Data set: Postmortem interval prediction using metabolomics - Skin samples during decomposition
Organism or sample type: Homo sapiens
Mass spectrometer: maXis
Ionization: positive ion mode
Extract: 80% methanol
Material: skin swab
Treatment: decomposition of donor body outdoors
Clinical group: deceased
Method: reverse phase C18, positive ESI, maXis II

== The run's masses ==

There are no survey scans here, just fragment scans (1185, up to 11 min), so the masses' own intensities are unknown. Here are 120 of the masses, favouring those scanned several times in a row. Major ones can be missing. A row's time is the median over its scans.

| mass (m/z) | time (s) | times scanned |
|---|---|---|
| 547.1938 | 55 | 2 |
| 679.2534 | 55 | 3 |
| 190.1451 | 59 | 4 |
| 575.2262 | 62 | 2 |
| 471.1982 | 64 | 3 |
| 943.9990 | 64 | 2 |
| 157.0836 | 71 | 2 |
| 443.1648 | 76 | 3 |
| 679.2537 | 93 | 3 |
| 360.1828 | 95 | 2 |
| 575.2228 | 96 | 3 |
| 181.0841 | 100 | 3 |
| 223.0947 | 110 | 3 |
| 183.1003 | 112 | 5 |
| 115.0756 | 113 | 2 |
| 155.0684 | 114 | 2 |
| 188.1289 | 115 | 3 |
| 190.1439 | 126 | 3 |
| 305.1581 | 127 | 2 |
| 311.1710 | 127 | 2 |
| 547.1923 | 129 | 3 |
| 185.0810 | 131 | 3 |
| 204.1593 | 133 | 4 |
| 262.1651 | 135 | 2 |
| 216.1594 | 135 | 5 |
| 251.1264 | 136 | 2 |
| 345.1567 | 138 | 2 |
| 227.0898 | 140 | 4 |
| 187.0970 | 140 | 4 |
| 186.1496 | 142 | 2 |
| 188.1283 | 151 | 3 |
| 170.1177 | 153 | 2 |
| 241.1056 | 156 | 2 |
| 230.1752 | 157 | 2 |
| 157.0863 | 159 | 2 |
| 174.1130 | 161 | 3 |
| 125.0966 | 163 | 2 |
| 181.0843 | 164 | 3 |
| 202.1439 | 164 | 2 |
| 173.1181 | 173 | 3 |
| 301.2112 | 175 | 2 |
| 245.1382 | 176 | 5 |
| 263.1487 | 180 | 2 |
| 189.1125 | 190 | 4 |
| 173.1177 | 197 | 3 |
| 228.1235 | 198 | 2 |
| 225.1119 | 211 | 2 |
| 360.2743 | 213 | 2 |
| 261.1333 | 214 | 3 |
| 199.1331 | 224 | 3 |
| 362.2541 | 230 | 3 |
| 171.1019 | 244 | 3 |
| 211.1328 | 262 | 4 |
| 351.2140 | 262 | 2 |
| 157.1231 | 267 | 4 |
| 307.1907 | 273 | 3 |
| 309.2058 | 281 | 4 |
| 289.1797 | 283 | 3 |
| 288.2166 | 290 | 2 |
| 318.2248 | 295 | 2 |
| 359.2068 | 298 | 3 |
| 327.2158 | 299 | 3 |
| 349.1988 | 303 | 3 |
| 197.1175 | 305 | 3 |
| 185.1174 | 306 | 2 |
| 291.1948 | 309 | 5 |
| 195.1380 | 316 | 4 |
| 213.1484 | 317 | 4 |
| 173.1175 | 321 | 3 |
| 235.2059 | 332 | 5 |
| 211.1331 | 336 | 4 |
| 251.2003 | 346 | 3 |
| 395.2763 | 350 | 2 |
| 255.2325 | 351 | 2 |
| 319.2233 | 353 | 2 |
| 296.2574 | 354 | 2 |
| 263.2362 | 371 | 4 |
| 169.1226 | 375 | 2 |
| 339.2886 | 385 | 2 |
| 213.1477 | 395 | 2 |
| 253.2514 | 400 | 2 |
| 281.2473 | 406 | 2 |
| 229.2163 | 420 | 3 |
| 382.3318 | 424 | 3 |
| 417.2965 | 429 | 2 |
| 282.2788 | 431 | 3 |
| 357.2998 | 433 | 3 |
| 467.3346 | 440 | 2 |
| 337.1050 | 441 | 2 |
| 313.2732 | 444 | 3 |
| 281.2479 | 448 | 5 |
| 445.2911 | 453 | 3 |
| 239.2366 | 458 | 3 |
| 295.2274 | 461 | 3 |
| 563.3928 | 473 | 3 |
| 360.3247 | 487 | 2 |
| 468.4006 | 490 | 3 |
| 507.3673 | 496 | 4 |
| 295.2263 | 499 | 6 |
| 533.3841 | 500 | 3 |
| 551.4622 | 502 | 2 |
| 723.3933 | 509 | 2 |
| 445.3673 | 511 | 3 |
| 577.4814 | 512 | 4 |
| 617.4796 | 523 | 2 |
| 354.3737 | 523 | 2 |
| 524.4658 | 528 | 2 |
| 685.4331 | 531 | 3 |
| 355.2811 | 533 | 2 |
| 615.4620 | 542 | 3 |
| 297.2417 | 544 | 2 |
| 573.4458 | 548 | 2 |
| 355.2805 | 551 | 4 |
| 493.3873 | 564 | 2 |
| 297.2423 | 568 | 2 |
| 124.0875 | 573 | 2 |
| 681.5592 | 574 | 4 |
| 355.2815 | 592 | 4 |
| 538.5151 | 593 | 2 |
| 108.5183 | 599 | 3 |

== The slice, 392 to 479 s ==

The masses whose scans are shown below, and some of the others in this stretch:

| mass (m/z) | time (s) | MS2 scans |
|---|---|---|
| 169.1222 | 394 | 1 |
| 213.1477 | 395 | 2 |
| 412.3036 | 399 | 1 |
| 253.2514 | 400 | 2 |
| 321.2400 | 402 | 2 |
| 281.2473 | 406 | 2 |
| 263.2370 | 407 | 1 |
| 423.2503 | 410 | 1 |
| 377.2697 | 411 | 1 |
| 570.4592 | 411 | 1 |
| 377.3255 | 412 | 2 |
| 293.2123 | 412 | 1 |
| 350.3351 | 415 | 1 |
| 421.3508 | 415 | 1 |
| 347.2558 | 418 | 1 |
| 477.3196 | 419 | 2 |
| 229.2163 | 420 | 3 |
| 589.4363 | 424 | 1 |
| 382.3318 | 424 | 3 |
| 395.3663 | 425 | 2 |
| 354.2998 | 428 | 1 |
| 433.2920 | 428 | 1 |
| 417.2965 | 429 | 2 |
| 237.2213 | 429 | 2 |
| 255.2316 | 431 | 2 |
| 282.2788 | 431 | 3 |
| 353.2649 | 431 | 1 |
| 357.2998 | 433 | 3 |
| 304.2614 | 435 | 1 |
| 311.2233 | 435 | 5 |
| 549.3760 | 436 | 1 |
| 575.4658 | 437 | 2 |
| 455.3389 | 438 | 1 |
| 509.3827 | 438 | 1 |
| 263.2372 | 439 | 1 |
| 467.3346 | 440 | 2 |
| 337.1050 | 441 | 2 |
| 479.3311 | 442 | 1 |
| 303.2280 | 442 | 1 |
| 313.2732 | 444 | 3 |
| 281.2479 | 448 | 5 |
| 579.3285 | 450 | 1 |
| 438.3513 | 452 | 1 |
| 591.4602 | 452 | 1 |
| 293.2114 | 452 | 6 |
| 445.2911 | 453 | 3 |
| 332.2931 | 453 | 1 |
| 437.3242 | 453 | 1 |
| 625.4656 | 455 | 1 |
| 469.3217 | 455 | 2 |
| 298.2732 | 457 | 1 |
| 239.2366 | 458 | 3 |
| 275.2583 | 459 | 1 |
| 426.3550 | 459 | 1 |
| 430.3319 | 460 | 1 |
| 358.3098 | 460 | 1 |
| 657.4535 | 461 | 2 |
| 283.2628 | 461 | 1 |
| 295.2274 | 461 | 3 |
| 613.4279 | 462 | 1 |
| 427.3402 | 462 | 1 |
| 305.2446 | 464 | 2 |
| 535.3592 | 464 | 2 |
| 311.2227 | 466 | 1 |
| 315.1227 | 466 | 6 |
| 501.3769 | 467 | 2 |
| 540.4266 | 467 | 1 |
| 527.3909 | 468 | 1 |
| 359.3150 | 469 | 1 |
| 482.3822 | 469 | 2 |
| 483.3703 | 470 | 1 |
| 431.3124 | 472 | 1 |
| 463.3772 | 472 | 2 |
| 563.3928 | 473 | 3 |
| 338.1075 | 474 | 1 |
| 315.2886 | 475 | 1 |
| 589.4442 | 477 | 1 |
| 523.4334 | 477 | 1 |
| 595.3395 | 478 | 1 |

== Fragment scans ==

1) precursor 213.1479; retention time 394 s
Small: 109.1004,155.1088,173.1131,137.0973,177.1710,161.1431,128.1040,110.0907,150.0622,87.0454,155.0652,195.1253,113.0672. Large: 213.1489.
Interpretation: Best ion formula, uncertain: C12H21O3+. A better scan would help confirm this.

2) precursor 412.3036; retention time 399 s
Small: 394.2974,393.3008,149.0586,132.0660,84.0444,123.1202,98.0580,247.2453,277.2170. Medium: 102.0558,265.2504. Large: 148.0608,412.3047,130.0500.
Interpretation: A weak lead: FA 18:1 amide of glutamic acid, C23H41NO5, [M+H]+.
Peak formulas, by exact mass: 84.0444 = C4H6NO+; 102.0558 = C4H8NO2+; 130.0500 = C5H8NO3+; 132.0660 = C5H10NO3+; 148.0608 = C5H10NO4+; 149.0586 = C9H9O2+; 265.2504 = C18H33O+; 394.2974 = C23H40NO4+ (H2O lost); 412.3047 = C23H42NO5+ (precursor)

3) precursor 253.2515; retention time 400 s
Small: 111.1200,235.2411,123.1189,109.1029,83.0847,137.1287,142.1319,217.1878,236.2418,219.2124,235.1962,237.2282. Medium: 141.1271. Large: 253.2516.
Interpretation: Best ion formula, uncertain: C17H33O+.
Peak formulas, by exact mass: 83.0847 = C6H11+; 109.1029 = C8H13+; 141.1271 = C9H17O+; 219.2124 = C16H27+; 235.2411 = C17H31+ (H2O lost); 253.2516 = C17H33O+ (precursor)

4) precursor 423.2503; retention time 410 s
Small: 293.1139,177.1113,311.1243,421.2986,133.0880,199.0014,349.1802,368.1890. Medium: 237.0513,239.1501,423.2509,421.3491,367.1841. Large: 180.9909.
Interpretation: Tentatively dibutyl 2-dibutoxyphosphorylbutanedioate, CCCCOC(=O)CC(C(=O)OCCCC)P(=O)(OCCCC)OCCCC (C20H39O7P, [M+H]+).
Peak formulas, by exact mass: 177.1113 = C8H17O4+; 180.9909 = C4H6O6P+; 237.0513 = C8H14O6P+; 293.1139 = C12H22O6P+; 311.1243 = C12H24O7P+; 349.1802 = C16H30O6P+ (C4H10O lost); 367.1841 = C16H32O7P+ (C4H8 lost); 423.2509 = C20H40O7P+ (precursor)
Ranked candidates for C20H39O7P [M+H]+: 0.60 dibutyl 2-dibutoxyphosphorylbutanedioate, CCCCOC(=O)CC(C(=O)OCCCC)P(=O)(OCCCC)OCCCC; 0.09 (1,4-dioctoxy-1,4-dioxobutan-2-yl)phosphonic acid, CCCCCCCCOC(=O)CC(C(=O)OCCCCCCCC)P(=O)(O)O; 0.04 2-dioctoxyphosphorylbutanedioic acid, CCCCCCCCOP(=O)(OCCCCCCCC)C(CC(=O)O)C(=O)O; 0.27 something else

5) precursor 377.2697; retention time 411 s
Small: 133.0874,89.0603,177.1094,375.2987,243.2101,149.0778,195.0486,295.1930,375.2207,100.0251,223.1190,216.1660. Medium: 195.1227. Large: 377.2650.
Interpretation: Best ion formula, uncertain: C23H37O4+. The call may need more than this one scan.

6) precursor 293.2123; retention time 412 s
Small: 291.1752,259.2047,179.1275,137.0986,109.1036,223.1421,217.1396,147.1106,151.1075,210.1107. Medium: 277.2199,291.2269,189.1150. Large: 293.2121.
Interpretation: Best ion formula, uncertain: C18H29O3+. A better scan would help confirm this.

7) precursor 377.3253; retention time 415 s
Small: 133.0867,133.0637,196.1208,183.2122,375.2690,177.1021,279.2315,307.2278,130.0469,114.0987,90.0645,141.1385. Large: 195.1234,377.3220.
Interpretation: Likely formula C21H44O5 ([M+H]+, ion C21H45O5+). A better scan would help confirm this.
Peak formulas, by exact mass: 183.2122 = C13H27+; 195.1234 = C8H19O5+; 279.2315 = C18H31O2+; 377.3220 = C21H45O5+ (precursor)
Ranked candidates for C21H44O5 [M+H]+: 0.31 2-[2-[2-(2-tridecoxyethoxy)ethoxy]ethoxy]ethanol, CCCCCCCCCCCCCOCCOCCOCCOCCO; 0.04 2-[2-[2-(2-tridecan-6-yloxyethoxy)ethoxy]ethoxy]ethanol, CCCCCCCC(CCCCC)OCCOCCOCCOCCO; 0.03 1-[2-[2-[2-(2-hexoxyethoxy)ethoxy]ethoxy]ethoxy]heptane, CCCCCCCOCCOCCOCCOCCOCCCCCC; 0.03 2-[2-[2-(2-tridecan-7-yloxyethoxy)ethoxy]ethoxy]ethanol, CCCCCCC(CCCCCC)OCCOCCOCCOCCO; 0.03 1-[2-[2-[2-(2-pentoxyethoxy)ethoxy]ethoxy]ethoxy]octane, CCCCCCCCOCCOCCOCCOCCOCCCCC; 0.56 something else

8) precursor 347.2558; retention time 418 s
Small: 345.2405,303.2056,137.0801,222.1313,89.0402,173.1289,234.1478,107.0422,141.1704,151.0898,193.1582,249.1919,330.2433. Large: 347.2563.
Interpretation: Best ion formula, uncertain: C20H36NaO3+. This ion alone may not settle the call.

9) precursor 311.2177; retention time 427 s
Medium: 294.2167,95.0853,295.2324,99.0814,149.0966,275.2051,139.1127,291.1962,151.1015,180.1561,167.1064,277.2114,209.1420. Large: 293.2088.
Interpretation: Best ion formula, uncertain: C18H31O4+. A better scan would help confirm this.

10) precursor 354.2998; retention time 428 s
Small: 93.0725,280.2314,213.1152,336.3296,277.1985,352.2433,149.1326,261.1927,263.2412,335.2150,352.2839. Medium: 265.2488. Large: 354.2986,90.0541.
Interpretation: Best ion formula, uncertain: C21H40NO3+.

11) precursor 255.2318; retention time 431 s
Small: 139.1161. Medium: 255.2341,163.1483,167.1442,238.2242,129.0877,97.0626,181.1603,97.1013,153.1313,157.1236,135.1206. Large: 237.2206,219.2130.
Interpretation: Composition C16H31O2+; not identified further.
Peak formulas, by exact mass: 97.1013 = C7H13+; 157.1236 = C9H17O2+ (C7H14 lost); 167.1442 = C11H19O+ (C5H12O lost); 181.1603 = C12H21O+ (C4H10O lost); 219.2130 = C16H27+ (2 H2O lost); 237.2206 = C16H29O+ (H2O lost); 255.2341 = C16H31O2+ (precursor)

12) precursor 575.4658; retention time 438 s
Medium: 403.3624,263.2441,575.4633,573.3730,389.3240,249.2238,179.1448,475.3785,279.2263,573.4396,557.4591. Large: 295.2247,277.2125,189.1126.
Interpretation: Best ion formula, uncertain: C36H63O5+. A better scan would help confirm this.

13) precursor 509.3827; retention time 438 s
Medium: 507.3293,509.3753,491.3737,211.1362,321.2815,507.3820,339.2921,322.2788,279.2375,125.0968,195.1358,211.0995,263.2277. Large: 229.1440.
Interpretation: Composition C30H53O6+; not identified further. A better scan would help confirm this. Much of the strong signal is not assigned to this ion.

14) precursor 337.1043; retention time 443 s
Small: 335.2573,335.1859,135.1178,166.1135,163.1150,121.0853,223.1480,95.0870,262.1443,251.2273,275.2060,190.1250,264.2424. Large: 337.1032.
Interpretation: Composition C18H18NaO5+; not identified further. This ion alone may not settle the call.

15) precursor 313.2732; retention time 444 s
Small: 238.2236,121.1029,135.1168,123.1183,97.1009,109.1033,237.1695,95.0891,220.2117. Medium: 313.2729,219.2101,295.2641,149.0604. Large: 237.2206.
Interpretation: Composition C19H37O3+; not identified further.
Peak formulas, by exact mass: 97.1009 = C7H13+; 121.1029 = C9H13+; 123.1183 = C9H15+; 135.1168 = C10H15+; 219.2101 = C16H27+; 237.2206 = C16H29O+ (C3H8O2 lost); 295.2641 = C19H35O2+ (H2O lost); 313.2729 = C19H37O3+ (precursor)

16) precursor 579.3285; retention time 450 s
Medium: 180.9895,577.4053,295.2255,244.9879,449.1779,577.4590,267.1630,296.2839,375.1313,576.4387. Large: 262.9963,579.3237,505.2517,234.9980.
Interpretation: Best ion formula, uncertain: C28H52O10P+. A better scan would help confirm this.

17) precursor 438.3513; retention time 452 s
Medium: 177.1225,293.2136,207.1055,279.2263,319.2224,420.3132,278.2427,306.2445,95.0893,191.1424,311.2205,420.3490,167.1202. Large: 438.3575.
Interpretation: Not annotated.

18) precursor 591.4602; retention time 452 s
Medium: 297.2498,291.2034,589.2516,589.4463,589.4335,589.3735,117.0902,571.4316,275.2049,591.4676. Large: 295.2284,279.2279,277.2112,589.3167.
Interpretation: No annotation.

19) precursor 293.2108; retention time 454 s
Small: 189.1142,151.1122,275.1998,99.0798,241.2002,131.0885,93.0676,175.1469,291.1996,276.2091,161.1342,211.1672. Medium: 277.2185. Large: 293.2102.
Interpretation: Best ion formula, uncertain: C18H29O3+.

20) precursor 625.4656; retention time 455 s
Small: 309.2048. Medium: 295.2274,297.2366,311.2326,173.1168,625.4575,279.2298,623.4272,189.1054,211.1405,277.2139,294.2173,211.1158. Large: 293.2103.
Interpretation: Best ion formula, uncertain: C36H65O8+.
Peak formulas, by exact mass: 173.1168 = C9H17O3+; 211.1158 = C8H19O6+; 277.2139 = C18H29O2+; 279.2298 = C18H31O2+; 293.2103 = C18H29O3+; 295.2274 = C18H31O3+; 309.2048 = C18H29O4+

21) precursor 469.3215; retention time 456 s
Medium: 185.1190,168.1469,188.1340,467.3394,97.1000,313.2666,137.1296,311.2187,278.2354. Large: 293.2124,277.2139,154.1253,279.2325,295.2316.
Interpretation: Fragments with one fitting formula: 97.1000 C7H13+.

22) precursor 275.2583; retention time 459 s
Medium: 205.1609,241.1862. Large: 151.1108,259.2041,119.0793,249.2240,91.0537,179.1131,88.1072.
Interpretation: Best ion formula, uncertain: C16H35O3+. This ion alone may not settle the call.

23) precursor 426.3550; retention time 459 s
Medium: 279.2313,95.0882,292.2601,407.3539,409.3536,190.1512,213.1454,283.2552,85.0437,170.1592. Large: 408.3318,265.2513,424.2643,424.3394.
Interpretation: Best ion formula, uncertain: C25H48NO4+. A better scan would help confirm this. Much of the strong signal is not assigned to this ion.

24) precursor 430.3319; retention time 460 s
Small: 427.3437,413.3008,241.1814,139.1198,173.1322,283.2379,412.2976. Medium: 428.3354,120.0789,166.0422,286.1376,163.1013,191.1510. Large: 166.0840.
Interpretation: Composition C27H44NO3+; not identified further. A better scan would help confirm this. Much of the strong signal is not assigned to this ion.

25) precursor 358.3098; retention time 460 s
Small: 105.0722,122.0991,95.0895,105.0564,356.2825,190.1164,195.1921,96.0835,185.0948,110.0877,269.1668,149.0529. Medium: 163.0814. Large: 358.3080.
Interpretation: Best ion formula, uncertain: C24H40NO+. A better scan would help confirm this.

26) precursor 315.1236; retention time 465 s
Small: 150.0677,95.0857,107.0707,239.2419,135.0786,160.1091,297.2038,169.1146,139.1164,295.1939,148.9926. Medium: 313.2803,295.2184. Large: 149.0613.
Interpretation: Likely Diethylene glycol dibenzoate, O=C(OCCOCCOC(=O)c1ccccc1)c1ccccc1 (C18H18O5, [M+H]+). A better scan would help confirm this.
Peak formulas, by exact mass: 95.0857 = C7H11+; 107.0707 = C4H11O3+; 149.0613 = C9H9O2+
Ranked candidates for C18H18O5 [M+H]+: 0.73 Diethylene glycol dibenzoate, O=C(OCCOCCOC(=O)c1ccccc1)c1ccccc1; 0.27 something else

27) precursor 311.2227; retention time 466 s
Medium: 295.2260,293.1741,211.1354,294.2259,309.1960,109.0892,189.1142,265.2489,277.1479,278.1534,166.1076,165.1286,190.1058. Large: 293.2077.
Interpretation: Best ion formula, uncertain: C18H31O4+. A better scan would help confirm this. Much of the strong signal is not assigned to this ion.

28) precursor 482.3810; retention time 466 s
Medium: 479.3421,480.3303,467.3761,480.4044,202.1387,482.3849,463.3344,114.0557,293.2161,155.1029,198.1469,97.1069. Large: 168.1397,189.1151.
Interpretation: Fragments with one fitting formula: 114.0557 C5H8NO2+.

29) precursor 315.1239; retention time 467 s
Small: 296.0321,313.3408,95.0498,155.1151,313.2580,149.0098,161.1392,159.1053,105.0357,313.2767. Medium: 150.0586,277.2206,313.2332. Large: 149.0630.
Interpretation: Composition C18H19O5+; not identified further. A better scan would help confirm this. Much of the strong signal is not assigned to this ion.

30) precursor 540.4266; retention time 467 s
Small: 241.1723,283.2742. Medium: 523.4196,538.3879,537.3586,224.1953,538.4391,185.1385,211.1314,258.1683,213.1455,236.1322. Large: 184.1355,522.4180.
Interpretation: Best ion formula, uncertain: C31H58NO6+. Much of the strong signal is not assigned to this ion.

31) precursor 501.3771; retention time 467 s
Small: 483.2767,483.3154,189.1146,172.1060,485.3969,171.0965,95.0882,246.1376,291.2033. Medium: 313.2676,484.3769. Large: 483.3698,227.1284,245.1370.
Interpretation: Best ion formula, uncertain: C28H53O7+.
Peak formulas, by exact mass: 227.1284 = C12H19O4+; 245.1370 = C12H21O5+; 483.3698 = C28H51O6+ (H2O lost)

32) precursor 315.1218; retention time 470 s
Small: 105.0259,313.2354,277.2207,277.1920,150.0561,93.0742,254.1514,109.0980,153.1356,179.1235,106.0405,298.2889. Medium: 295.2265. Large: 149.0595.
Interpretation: Best ion formula, uncertain: C18H19O5+.
Peak formulas, by exact mass: 149.0595 = C9H9O2+

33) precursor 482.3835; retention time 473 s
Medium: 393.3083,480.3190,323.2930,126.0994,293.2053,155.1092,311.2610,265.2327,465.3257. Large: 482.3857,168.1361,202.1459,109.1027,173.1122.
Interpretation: Fragments with one fitting formula: 109.1027 C8H13+.

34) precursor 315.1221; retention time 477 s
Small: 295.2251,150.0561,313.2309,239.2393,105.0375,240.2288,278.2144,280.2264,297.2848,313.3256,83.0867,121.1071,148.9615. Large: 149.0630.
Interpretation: Composition C18H19O5+; not identified further. A better scan would help confirm this. Much of the strong signal is not assigned to this ion.

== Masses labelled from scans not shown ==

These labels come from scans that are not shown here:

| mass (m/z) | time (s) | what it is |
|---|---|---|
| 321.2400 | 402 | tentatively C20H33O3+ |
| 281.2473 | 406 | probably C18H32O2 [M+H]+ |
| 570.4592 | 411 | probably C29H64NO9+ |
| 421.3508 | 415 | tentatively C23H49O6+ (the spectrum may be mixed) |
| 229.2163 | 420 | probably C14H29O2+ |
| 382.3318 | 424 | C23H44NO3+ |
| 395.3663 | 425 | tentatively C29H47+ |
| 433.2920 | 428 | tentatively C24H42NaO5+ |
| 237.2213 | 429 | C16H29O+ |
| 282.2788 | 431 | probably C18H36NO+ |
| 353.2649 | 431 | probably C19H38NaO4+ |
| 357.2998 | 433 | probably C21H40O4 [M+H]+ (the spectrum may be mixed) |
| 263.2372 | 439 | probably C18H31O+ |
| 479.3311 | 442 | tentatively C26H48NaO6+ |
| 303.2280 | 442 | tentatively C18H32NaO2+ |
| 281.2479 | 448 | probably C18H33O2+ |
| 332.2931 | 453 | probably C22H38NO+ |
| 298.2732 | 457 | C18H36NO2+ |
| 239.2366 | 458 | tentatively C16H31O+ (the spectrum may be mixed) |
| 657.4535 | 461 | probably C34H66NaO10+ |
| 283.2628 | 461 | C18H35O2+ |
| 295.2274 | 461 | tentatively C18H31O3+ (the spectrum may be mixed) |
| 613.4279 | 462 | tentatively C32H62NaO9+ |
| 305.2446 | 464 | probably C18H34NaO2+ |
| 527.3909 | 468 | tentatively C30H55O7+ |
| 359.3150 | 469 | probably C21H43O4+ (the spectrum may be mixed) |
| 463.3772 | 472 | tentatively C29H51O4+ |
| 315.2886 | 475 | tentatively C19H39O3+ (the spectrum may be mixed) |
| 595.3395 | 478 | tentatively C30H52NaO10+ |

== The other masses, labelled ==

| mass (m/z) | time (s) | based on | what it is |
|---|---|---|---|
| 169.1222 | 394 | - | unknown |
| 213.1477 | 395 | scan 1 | tentatively C12H21O3+ |
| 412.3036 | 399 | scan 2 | tentatively FA 18:1 amide of glutamic acid, C23H41NO5 [M+H]+ |
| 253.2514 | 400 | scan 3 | tentatively C17H33O+ |
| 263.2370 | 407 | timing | probably [M+H-H2O]+ of the molecule that gives 281.2473 (C18H32O2) |
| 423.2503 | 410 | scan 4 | tentatively dibutyl 2-dibutoxyphosphorylbutanedioate, C20H39O7P [M+H]+, usually a lab contaminant |
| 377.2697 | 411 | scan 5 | tentatively C23H37O4+ |
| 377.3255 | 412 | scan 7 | probably C21H44O5 [M+H]+ |
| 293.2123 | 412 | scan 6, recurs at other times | tentatively C18H29O3+ (perhaps background, or a peak's tail) |
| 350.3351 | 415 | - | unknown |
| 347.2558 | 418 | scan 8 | tentatively C20H36NaO3+ |
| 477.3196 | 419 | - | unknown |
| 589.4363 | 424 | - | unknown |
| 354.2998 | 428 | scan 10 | tentatively C21H40NO3+ |
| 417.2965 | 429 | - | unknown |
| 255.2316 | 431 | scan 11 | C16H31O2+ |
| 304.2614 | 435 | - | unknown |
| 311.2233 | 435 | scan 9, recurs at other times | tentatively C18H31O4+ (perhaps background, or a peak's tail) |
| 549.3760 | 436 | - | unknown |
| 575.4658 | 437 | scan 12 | tentatively C36H63O5+ |
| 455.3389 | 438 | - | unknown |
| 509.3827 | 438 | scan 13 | probably C30H53O6+ (the spectrum may be mixed) |
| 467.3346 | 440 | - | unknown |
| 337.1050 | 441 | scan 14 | probably C18H18NaO5+ |
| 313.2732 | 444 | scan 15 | C19H37O3+ |
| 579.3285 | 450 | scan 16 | tentatively C28H52O10P+ |
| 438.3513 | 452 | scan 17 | unknown |
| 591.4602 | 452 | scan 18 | unknown |
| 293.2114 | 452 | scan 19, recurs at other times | tentatively C18H29O3+ (perhaps background, or a peak's tail) |
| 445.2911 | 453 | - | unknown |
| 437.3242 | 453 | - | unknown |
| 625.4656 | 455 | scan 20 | tentatively C36H65O8+ |
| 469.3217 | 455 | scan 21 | unknown |
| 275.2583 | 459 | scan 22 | tentatively C16H35O3+ |
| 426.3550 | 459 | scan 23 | tentatively C25H48NO4+ (the spectrum may be mixed) |
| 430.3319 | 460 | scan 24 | probably C27H44NO3+ (the spectrum may be mixed) |
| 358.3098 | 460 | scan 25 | tentatively C24H40NO+ |
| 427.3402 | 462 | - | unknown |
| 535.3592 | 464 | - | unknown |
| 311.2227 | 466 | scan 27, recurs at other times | tentatively C18H31O4+ (the spectrum may be mixed) (perhaps background, or a peak's tail) |
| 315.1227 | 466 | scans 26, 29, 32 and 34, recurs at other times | likely Diethylene glycol dibenzoate, C18H18O5 [M+H]+, usually a lab contaminant (perhaps background, or a peak's tail) |
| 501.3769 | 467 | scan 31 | tentatively C28H53O7+ |
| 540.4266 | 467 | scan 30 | tentatively C31H58NO6+ (the spectrum may be mixed) |
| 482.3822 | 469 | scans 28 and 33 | unknown |
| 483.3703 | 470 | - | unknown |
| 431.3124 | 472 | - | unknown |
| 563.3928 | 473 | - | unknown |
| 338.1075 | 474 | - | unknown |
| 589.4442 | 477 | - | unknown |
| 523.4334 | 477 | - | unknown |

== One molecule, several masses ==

- At 406 s, 2 masses probably come from one molecule, C18H32O2: 281.2473 [M+H]+ and 263.2370 [M+H-H2O]+.